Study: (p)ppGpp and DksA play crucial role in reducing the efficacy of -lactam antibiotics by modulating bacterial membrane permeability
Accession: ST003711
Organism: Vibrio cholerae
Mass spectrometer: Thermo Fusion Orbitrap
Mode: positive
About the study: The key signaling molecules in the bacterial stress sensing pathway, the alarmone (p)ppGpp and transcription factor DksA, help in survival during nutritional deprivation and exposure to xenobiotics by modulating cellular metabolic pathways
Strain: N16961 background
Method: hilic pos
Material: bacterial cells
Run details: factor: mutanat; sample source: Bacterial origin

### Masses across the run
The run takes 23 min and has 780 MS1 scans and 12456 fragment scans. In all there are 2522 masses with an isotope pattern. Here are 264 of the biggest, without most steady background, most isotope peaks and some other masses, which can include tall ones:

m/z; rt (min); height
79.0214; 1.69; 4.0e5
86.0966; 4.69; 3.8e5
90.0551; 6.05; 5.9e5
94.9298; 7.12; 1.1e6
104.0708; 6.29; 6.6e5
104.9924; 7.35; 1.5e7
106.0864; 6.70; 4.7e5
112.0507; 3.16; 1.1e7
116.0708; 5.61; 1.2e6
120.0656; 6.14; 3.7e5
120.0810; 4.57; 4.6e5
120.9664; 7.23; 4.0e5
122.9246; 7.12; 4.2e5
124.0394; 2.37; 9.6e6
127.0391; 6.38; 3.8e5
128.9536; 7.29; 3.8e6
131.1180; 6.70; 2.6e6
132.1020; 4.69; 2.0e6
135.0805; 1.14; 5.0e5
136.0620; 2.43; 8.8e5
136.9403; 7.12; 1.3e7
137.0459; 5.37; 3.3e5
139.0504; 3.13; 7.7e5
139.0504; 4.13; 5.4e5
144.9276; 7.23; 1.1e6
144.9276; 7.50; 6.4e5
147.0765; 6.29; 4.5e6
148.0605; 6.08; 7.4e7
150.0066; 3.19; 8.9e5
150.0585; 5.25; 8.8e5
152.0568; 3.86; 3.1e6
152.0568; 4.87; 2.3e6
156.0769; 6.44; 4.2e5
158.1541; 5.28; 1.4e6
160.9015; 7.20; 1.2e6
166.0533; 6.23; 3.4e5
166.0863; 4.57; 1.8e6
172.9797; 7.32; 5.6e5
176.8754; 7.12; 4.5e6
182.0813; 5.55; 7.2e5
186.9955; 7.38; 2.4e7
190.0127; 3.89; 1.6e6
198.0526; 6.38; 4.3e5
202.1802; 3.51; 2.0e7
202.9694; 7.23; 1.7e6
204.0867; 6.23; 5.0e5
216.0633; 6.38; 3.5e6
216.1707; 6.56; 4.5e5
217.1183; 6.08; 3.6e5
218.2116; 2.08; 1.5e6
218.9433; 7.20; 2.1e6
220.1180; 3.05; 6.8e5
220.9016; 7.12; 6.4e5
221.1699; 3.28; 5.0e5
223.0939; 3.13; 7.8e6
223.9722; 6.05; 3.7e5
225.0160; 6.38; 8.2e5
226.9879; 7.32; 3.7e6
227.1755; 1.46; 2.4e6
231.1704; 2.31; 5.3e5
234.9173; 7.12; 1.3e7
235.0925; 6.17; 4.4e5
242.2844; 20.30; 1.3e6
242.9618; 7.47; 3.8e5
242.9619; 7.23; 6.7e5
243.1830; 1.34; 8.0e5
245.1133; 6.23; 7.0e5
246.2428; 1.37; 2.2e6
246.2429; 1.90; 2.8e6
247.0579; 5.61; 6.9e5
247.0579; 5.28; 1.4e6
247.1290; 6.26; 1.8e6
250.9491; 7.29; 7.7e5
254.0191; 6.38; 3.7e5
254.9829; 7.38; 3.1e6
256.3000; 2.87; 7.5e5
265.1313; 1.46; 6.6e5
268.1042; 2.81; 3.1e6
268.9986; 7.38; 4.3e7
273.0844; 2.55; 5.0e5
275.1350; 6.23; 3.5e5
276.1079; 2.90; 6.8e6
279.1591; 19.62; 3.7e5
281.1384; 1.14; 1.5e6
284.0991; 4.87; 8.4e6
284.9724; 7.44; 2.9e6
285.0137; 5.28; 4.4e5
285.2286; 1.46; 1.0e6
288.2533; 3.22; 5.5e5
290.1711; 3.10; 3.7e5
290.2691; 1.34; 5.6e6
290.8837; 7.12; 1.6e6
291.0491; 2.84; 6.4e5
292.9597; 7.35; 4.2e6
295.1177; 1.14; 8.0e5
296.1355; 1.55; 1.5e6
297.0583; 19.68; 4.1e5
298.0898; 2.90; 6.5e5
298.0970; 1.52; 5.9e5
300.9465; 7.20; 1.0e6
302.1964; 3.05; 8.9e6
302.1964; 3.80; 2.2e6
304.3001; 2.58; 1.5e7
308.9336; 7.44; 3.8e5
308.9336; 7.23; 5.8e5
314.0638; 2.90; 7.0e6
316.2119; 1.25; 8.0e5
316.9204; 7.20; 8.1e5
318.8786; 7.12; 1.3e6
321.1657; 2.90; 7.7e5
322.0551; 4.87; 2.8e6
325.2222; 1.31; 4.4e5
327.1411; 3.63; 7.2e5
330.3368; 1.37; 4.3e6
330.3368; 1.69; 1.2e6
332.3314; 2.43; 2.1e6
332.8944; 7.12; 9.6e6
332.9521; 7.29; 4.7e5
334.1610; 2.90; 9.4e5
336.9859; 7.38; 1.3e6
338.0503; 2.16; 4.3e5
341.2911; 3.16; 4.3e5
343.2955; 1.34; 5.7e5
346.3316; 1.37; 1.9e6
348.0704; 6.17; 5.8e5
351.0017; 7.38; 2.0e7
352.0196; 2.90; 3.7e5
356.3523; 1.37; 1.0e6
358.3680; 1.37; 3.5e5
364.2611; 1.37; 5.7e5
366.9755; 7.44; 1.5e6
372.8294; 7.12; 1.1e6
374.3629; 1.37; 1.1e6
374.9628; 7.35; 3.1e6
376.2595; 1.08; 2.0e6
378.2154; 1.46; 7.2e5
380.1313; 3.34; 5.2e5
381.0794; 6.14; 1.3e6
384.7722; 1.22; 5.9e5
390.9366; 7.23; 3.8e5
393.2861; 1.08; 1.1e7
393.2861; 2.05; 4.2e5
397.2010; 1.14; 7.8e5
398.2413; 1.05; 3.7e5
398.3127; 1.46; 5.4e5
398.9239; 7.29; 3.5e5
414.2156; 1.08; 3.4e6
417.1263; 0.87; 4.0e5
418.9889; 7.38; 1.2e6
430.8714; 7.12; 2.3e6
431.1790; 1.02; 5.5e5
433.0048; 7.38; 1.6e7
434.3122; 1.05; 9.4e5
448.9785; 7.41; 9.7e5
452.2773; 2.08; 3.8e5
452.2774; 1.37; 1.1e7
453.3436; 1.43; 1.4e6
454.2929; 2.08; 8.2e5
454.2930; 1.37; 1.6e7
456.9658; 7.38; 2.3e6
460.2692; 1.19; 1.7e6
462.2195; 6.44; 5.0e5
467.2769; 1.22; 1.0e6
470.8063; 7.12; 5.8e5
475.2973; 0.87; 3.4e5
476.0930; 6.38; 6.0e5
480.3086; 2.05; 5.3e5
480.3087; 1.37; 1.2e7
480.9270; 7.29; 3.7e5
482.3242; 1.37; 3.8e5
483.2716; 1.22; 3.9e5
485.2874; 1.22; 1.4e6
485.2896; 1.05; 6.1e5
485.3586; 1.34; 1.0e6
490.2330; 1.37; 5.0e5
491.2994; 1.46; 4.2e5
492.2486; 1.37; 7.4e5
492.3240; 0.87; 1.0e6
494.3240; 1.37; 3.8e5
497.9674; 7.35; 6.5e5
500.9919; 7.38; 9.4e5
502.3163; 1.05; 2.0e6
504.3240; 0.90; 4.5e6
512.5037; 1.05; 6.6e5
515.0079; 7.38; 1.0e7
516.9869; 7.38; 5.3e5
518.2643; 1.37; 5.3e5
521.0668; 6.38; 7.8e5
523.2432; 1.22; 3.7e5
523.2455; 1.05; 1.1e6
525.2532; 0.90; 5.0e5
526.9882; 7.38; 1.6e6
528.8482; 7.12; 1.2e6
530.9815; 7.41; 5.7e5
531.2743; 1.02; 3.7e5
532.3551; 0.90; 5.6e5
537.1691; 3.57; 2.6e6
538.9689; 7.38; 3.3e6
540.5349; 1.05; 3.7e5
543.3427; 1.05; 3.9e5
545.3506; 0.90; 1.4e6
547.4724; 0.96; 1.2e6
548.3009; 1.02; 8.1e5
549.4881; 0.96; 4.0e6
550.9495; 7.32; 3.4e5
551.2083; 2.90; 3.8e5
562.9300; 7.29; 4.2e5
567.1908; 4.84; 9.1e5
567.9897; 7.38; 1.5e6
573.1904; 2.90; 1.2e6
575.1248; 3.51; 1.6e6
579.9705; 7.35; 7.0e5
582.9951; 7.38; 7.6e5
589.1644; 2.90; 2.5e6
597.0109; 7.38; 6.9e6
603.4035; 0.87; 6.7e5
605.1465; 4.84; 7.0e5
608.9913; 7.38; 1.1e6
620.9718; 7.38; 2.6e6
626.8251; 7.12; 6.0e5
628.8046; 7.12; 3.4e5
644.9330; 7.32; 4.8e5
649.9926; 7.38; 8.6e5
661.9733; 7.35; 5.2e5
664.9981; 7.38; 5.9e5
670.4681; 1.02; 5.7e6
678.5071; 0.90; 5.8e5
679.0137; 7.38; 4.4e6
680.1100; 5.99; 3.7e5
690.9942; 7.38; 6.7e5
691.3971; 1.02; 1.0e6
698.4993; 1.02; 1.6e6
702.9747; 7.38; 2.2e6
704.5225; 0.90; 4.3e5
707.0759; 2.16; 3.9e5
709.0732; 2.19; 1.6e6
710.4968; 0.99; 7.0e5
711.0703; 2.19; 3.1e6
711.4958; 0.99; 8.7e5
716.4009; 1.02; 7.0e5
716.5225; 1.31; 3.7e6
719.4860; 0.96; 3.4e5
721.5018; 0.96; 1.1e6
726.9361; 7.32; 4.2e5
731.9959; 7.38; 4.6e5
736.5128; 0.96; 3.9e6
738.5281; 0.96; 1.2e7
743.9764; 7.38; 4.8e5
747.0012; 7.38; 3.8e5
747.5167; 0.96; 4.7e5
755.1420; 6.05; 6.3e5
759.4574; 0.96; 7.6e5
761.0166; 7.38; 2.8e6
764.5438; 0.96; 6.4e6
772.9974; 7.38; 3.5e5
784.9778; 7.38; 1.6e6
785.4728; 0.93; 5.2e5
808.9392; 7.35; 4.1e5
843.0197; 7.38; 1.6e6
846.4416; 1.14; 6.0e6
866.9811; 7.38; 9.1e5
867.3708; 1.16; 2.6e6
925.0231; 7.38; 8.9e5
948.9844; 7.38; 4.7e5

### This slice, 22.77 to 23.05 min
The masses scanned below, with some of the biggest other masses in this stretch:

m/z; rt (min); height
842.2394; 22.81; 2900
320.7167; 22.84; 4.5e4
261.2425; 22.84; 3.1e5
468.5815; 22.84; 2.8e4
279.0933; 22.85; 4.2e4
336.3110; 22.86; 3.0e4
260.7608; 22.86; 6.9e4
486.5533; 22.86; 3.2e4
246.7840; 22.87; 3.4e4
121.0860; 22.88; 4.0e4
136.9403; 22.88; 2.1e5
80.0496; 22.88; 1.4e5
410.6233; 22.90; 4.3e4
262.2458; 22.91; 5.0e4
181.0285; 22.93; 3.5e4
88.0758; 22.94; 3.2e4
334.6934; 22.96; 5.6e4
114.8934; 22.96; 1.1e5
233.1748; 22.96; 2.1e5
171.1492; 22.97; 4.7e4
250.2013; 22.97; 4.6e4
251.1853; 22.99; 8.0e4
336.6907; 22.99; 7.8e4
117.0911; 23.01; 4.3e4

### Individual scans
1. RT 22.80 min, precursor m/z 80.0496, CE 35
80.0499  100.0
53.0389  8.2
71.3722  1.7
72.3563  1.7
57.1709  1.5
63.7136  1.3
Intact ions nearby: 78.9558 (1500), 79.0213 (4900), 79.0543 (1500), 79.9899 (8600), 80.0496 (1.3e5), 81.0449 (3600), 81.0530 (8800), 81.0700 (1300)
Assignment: Composition C5H6N+; not identified further. A better scan would help confirm this. Estimated probability 0.97.
Fragment ions:
- 80.0499 C5H6N+ (precursor)
- 53.0389 C4H5+

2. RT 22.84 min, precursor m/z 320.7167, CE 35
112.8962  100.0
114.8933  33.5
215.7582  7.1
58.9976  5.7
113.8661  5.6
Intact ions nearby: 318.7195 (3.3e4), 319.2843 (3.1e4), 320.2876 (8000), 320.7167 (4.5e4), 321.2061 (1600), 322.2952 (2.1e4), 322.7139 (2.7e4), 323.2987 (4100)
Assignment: Reads as inorganic or metal-containing ion. A better scan would help confirm this. Estimated probability 0.78.

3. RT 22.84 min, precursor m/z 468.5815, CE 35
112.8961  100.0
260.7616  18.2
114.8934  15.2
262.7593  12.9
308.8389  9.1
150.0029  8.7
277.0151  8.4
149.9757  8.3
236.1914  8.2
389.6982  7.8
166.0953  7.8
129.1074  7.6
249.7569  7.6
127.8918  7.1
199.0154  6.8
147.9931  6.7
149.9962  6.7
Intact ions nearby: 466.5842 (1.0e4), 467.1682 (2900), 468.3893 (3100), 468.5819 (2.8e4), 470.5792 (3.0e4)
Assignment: Reads as inorganic or metal-containing ion. Estimated probability 0.80.

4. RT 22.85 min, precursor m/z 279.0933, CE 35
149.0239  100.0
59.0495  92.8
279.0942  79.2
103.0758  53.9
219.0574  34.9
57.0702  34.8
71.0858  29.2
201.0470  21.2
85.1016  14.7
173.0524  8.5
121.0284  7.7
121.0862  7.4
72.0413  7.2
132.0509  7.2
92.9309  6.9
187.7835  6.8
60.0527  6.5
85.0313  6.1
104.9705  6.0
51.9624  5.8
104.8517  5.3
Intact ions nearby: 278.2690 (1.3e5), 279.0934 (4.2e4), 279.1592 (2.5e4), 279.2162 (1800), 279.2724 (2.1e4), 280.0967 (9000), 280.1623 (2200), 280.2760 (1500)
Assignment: Best ion formula, uncertain: C18H16OP+. The spectrum may be mixed.

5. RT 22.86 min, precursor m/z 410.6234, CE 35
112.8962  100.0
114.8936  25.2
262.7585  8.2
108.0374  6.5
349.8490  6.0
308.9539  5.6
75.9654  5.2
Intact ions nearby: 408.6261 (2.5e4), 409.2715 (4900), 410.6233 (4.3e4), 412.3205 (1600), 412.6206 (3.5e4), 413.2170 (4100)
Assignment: Reads as inorganic or metal-containing ion. A better scan would help confirm this. Estimated probability 0.78.

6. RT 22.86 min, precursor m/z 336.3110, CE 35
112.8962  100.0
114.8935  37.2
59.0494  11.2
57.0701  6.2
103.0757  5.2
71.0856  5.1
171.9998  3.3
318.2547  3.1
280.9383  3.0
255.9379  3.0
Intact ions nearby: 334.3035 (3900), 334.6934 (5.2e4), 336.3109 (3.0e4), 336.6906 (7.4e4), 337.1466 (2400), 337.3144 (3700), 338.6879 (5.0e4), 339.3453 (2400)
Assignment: Best ion formula, uncertain: C18H42NO4+. Some main peaks are unassigned, so the spectrum may be mixed. The spectrum may be mixed.

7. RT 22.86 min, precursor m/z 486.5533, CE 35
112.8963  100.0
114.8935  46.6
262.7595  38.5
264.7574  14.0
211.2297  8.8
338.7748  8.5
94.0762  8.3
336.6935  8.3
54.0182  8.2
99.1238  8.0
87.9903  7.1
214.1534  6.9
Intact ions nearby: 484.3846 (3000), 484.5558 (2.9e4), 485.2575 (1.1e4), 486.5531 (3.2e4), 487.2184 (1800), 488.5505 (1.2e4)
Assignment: Reads as inorganic or metal-containing ion. Estimated probability 0.80.

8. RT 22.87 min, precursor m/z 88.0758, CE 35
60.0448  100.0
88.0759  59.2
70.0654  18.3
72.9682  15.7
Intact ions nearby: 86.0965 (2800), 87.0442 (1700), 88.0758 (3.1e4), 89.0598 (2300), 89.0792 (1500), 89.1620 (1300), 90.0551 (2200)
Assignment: C4H10NO+; most likely C4H9NO as [M+H]+. No structure assigned. Estimated probability 0.76.
Fragment ions:
- 88.0759 C4H10NO+ (precursor)
- 70.0654 C4H8N+
- 60.0448 C2H6NO+
Ranked candidates for C4H9NO [M+H]+:
- N-ethylacetamide, CCNC(C)=O (0.15)
- Butyramide, CCCC(N)=O (0.07)
- not listed (0.78)

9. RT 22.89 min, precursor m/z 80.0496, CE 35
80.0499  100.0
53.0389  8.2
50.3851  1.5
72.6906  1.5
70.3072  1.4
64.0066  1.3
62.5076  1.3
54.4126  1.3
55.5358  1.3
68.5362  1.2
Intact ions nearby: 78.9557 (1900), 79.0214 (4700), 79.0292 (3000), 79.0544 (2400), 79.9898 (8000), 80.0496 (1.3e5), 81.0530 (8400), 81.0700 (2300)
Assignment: Composition C5H6N+; not identified further. A better scan would help confirm this.

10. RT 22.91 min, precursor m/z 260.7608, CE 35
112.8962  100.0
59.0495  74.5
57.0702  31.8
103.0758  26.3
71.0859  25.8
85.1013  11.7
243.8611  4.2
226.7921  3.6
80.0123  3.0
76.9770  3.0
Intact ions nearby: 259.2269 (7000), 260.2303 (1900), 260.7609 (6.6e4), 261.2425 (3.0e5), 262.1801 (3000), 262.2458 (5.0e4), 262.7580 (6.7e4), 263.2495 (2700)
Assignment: No formula scored well. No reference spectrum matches. The spectrum may be mixed.

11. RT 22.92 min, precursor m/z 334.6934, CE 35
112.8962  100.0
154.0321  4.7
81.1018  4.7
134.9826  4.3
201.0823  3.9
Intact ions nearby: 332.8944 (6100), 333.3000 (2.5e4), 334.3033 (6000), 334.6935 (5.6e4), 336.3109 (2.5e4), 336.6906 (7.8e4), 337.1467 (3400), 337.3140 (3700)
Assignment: Reads as inorganic or metal-containing ion. Estimated probability 0.65.

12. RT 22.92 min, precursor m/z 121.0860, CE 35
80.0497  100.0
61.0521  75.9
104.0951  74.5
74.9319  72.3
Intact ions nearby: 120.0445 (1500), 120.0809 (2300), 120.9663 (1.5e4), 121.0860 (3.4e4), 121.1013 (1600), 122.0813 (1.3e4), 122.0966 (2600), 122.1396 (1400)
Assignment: C5H13O3+; most likely C5H12O3 as [M+H]+. No structure assigned. Some main peaks are unassigned, so the spectrum may be mixed.

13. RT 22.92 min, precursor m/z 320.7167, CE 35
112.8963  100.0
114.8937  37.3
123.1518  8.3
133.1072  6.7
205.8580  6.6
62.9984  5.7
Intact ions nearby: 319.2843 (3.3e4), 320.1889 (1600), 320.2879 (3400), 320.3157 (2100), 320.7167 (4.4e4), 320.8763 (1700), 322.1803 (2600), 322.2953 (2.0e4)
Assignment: Reads as inorganic or metal-containing ion. Estimated probability 0.65.

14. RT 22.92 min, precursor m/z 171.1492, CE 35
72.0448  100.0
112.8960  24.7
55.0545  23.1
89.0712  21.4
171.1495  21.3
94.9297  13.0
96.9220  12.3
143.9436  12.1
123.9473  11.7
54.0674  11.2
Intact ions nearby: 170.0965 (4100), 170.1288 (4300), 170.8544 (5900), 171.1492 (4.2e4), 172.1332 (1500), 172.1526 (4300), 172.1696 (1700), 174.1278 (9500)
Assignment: Tentatively 3-Cyclohexyl-1,1-dimethylurea, CN(C)C(=O)NC1CCCCC1 (C9H18N2O, [M+H]+). Estimated probability 0.58.
Fragment ions:
- 171.1495 C9H19N2O+ (precursor)
- 89.0712 C3H9N2O+
- 72.0448 C3H6NO+
- 55.0545 C4H7+
Ranked candidates for C9H18N2O [M+H]+:
- 3-Cyclohexyl-1,1-dimethylurea, CN(C)C(=O)NC1CCCCC1 (0.58)
- N,N,4,4,6-pentamethyl-5,6-dihydro-1,3-oxazin-2-amine, CC1CC(C)(C)N=C(N(C)C)O1 (0.05)
- not listed (0.37)

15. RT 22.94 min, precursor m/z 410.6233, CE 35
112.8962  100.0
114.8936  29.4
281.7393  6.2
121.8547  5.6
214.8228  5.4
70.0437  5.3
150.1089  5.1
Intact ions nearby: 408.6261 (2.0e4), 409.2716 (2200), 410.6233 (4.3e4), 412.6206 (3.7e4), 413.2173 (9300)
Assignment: Reads as inorganic or metal-containing ion. A better scan would help confirm this. Estimated probability 0.78.

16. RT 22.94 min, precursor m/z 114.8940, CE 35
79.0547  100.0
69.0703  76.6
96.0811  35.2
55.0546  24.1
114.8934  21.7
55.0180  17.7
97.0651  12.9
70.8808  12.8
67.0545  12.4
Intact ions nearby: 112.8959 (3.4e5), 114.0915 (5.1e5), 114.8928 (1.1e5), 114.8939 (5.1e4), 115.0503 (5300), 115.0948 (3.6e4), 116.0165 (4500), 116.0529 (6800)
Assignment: No formula scored well. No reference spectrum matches.

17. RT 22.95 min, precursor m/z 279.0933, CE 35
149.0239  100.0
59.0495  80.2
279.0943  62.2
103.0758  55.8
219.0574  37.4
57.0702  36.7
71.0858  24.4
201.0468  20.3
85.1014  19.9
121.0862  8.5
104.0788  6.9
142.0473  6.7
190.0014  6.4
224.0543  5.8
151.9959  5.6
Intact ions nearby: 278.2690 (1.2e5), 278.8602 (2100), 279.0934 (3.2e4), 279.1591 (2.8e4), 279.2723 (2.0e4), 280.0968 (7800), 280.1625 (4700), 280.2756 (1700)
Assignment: Best ion formula, uncertain: C18H16OP+. The spectrum may be mixed.

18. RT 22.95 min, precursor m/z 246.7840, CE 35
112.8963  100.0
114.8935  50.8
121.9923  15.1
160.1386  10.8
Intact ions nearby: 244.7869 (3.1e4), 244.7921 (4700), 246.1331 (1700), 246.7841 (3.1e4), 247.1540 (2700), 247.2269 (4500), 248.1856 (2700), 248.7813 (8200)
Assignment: Reads as inorganic or metal-containing ion. Estimated probability 0.65.

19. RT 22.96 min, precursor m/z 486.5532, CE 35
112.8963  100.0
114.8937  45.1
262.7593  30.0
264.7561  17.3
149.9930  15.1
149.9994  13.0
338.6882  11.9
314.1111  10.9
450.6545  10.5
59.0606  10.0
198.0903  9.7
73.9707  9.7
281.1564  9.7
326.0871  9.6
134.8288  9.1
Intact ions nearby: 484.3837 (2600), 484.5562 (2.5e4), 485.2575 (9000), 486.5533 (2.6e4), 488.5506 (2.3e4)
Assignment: Reads as inorganic or metal-containing ion. Estimated probability 0.80.

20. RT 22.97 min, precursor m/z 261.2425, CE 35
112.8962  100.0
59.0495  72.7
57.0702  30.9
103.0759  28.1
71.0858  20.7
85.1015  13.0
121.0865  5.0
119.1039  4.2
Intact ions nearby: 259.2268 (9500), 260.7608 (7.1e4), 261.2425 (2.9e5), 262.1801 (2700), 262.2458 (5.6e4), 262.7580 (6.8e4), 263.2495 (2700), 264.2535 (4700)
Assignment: C15H33O3+; most likely C15H32O3 as [M+H]+. No structure assigned. Estimated probability 0.96. Likely class: Organooxygen compounds.
Fragment ions:
- 121.0865 C5H13O3+
- 103.0759 C5H11O2+
- 85.1015 C6H13+
- 71.0858 C5H11+
- 59.0495 C3H7O+
- 57.0702 C4H9+
Ranked candidates for C15H32O3 [M+H]+:
- 1-[2-(2-methoxyethoxy)ethoxy]decane, CCCCCCCCCCOCCOCCOC (0.45)
- not listed (0.55)

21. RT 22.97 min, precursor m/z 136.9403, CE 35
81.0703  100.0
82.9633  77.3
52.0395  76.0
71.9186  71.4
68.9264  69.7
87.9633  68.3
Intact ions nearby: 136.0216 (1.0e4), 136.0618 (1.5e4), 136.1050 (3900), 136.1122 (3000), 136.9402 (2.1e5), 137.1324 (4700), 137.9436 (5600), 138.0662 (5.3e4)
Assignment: Reads as inorganic or metal-containing ion. Estimated probability 0.65.

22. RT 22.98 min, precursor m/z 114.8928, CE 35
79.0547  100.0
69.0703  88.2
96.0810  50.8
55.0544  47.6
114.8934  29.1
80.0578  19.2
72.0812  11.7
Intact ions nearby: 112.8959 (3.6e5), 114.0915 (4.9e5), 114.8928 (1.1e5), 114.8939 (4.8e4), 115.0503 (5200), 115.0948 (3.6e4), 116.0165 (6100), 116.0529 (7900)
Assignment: No formula scored well. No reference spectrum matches.

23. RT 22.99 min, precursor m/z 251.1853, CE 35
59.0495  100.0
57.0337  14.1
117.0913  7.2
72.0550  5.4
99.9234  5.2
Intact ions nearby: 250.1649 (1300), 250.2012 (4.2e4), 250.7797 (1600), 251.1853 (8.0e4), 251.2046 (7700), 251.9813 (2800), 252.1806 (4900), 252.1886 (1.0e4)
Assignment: Tentatively Tetrapropylene glycol, CC(O)COC(C)COC(C)COC(C)CO (C12H26O5, [M+H]+). Estimated probability 0.52.
Fragment ions:
- 117.0913 C6H13O2+
- 59.0495 C3H7O+
- 57.0337 C3H5O+
Ranked candidates for C12H26O5 [M+H]+:
- Tetrapropylene glycol, CC(O)COC(C)COC(C)COC(C)CO (0.52)
- CC(O)COC(C)COCC(C)OCC(C)O (0.06)
- 1-[2-[2-(2-hydroxypropoxy)propoxy]propoxy]propan-2-ol, CC(O)COCC(C)OCC(C)OCC(C)O (0.05)
- CC(O)COCC(C)OC(C)COCC(C)O (0.05)
- 3-[3-[3-(3-hydroxypropoxy)propoxy]propoxy]propan-1-ol, OCCCOCCCOCCCOCCCO (0.05)
- not listed (0.27)

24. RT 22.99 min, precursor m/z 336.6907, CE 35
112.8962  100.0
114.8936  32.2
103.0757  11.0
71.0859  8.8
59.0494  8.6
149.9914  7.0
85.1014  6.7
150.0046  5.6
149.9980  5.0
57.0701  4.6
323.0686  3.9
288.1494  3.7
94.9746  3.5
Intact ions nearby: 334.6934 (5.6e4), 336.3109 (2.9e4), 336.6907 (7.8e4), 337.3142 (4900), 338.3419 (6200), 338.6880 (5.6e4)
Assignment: Reads as inorganic or metal-containing ion. Estimated probability 0.80.

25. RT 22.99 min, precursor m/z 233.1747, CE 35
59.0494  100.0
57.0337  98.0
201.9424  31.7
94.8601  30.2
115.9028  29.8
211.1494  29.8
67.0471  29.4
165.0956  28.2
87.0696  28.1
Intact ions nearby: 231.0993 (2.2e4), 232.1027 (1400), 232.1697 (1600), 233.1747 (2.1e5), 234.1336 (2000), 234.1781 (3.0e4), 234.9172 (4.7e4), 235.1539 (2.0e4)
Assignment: Best ion formula, uncertain: C12H25O4+. Some main peaks are unassigned, so the spectrum may be mixed.

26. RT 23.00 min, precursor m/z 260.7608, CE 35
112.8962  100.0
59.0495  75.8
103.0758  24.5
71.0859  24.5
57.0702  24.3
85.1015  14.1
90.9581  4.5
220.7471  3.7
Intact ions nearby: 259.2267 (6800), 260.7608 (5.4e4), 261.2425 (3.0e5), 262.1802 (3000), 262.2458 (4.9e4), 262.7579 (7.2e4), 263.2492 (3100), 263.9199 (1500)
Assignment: No formula scored well. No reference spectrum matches. The spectrum may be mixed.

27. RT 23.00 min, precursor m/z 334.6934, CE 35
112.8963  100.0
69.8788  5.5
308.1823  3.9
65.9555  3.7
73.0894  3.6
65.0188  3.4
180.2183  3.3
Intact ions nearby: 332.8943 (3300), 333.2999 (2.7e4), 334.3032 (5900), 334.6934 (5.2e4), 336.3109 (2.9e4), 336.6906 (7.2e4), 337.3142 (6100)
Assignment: Reads as inorganic or metal-containing ion. Estimated probability 0.65.

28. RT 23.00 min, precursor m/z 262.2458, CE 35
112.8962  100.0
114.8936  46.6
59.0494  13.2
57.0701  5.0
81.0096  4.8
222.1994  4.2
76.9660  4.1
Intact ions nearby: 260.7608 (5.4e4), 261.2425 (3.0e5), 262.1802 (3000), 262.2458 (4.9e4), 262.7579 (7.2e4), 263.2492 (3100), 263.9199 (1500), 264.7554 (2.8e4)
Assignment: Composition C15H33O3+; not identified further. The selected precursor is its M+1 isotope peak. The spectrum may be mixed.

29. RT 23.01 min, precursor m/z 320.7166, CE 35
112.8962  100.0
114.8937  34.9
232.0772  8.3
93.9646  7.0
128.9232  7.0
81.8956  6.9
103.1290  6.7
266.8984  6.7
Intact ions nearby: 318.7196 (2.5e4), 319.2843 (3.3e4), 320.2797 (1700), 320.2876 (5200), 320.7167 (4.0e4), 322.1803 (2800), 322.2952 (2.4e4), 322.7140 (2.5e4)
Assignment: Reads as inorganic or metal-containing ion. Estimated probability 0.65.

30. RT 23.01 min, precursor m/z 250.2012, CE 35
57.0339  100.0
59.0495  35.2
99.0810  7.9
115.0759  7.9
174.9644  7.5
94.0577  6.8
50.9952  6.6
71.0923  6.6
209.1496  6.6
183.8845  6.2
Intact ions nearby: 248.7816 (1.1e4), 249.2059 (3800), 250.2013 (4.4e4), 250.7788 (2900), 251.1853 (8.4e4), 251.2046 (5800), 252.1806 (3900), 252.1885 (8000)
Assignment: Best ion formula, uncertain: C12H28NO4+. Estimated probability 0.67.
Fragment ions:
- 115.0759 C6H11O2+
- 99.0810 C6H11O+
- 59.0495 C3H7O+
- 57.0339 C3H5O+
Ranked candidates for C12H24O4 [M+NH4]+:
- C=CCOCC(C)OCC(C)OCC(C)O (0.31)
- 2-[2-(2-prop-2-enoxypropoxy)propoxy]propan-1-ol, C=CCOC(C)COC(C)COC(C)CO (0.05)
- not listed (0.64)

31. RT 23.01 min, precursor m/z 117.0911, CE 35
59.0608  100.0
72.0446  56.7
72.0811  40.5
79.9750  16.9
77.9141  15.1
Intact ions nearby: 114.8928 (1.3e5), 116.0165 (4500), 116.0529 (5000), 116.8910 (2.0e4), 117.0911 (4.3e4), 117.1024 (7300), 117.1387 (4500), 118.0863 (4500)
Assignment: C6H13O2+; most likely C6H12O2 as [M+H]+. No structure assigned. Some main peaks are unassigned, so the spectrum may be mixed.

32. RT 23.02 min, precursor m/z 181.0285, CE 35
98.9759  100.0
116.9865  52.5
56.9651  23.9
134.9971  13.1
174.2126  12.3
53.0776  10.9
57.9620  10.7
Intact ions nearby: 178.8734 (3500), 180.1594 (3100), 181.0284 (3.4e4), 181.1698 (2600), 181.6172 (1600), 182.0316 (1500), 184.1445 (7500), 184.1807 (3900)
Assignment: Reads as inorganic or metal-containing ion. Estimated probability 0.80.

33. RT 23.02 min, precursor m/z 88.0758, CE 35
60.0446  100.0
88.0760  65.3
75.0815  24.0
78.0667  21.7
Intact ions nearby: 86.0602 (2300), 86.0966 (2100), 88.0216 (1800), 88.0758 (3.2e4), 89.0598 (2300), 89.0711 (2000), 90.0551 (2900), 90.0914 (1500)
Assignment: C4H10NO+; most likely C4H9NO as [M+H]+. No structure assigned. Estimated probability 0.86.
Fragment ions:
- 88.0760 C4H10NO+ (precursor)
- 60.0446 C2H6NO+

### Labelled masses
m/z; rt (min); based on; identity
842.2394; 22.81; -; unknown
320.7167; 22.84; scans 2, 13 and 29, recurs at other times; probably an inorganic or metal-containing ion (perhaps background, or a peak's tail)
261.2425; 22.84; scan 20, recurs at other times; probably C15H32O3 [M+H]+ (perhaps background, or a peak's tail)
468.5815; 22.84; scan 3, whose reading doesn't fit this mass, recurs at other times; unknown (perhaps background, or a peak's tail)
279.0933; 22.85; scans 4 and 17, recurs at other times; tentatively C18H16OP+ (the spectrum may be mixed) (perhaps background, or a peak's tail)
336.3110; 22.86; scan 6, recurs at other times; tentatively C18H42NO4+ (the spectrum may be mixed) (perhaps background, or a peak's tail)
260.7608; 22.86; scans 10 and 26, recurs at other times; unknown (perhaps background, or a peak's tail)
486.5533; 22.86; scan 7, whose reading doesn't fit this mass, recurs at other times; unknown (perhaps background, or a peak's tail)
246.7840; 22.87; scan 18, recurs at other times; probably an inorganic or metal-containing ion (perhaps background, or a peak's tail)
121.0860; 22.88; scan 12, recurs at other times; probably C5H12O3 [M+H]+ (the spectrum may be mixed) (perhaps background, or a peak's tail)
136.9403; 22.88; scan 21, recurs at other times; probably an inorganic or metal-containing ion (perhaps background, or a peak's tail)
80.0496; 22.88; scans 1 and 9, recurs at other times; probably C5H6N+ (perhaps background, or a peak's tail)
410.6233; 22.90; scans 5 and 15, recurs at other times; probably an inorganic or metal-containing ion (perhaps background, or a peak's tail)
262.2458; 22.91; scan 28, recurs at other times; perhaps an isotope peak of C15H33O3+ (perhaps background, or a peak's tail)
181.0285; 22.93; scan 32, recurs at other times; probably an inorganic or metal-containing ion (perhaps background, or a peak's tail)
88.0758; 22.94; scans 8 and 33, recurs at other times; probably C4H9NO [M+H]+ (perhaps background, or a peak's tail)
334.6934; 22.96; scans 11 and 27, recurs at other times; probably an inorganic or metal-containing ion (perhaps background, or a peak's tail)
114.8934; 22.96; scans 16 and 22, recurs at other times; unknown (perhaps background, or a peak's tail)
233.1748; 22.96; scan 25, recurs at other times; tentatively C12H25O4+ (the spectrum may be mixed) (perhaps background, or a peak's tail)
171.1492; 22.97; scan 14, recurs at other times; tentatively 3-Cyclohexyl-1,1-dimethylurea, C9H18N2O [M+H]+ (perhaps background, or a peak's tail)
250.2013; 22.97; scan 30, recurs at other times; tentatively C12H28NO4+ (perhaps background, or a peak's tail)
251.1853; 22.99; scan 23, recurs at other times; tentatively Tetrapropylene glycol, C12H26O5 [M+H]+, usually a lab contaminant (perhaps background, or a peak's tail)
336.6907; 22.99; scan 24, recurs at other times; probably an inorganic or metal-containing ion (perhaps background, or a peak's tail)
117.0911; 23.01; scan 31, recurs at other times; probably C6H12O2 [M+H]+ (the spectrum may be mixed) (perhaps background, or a peak's tail)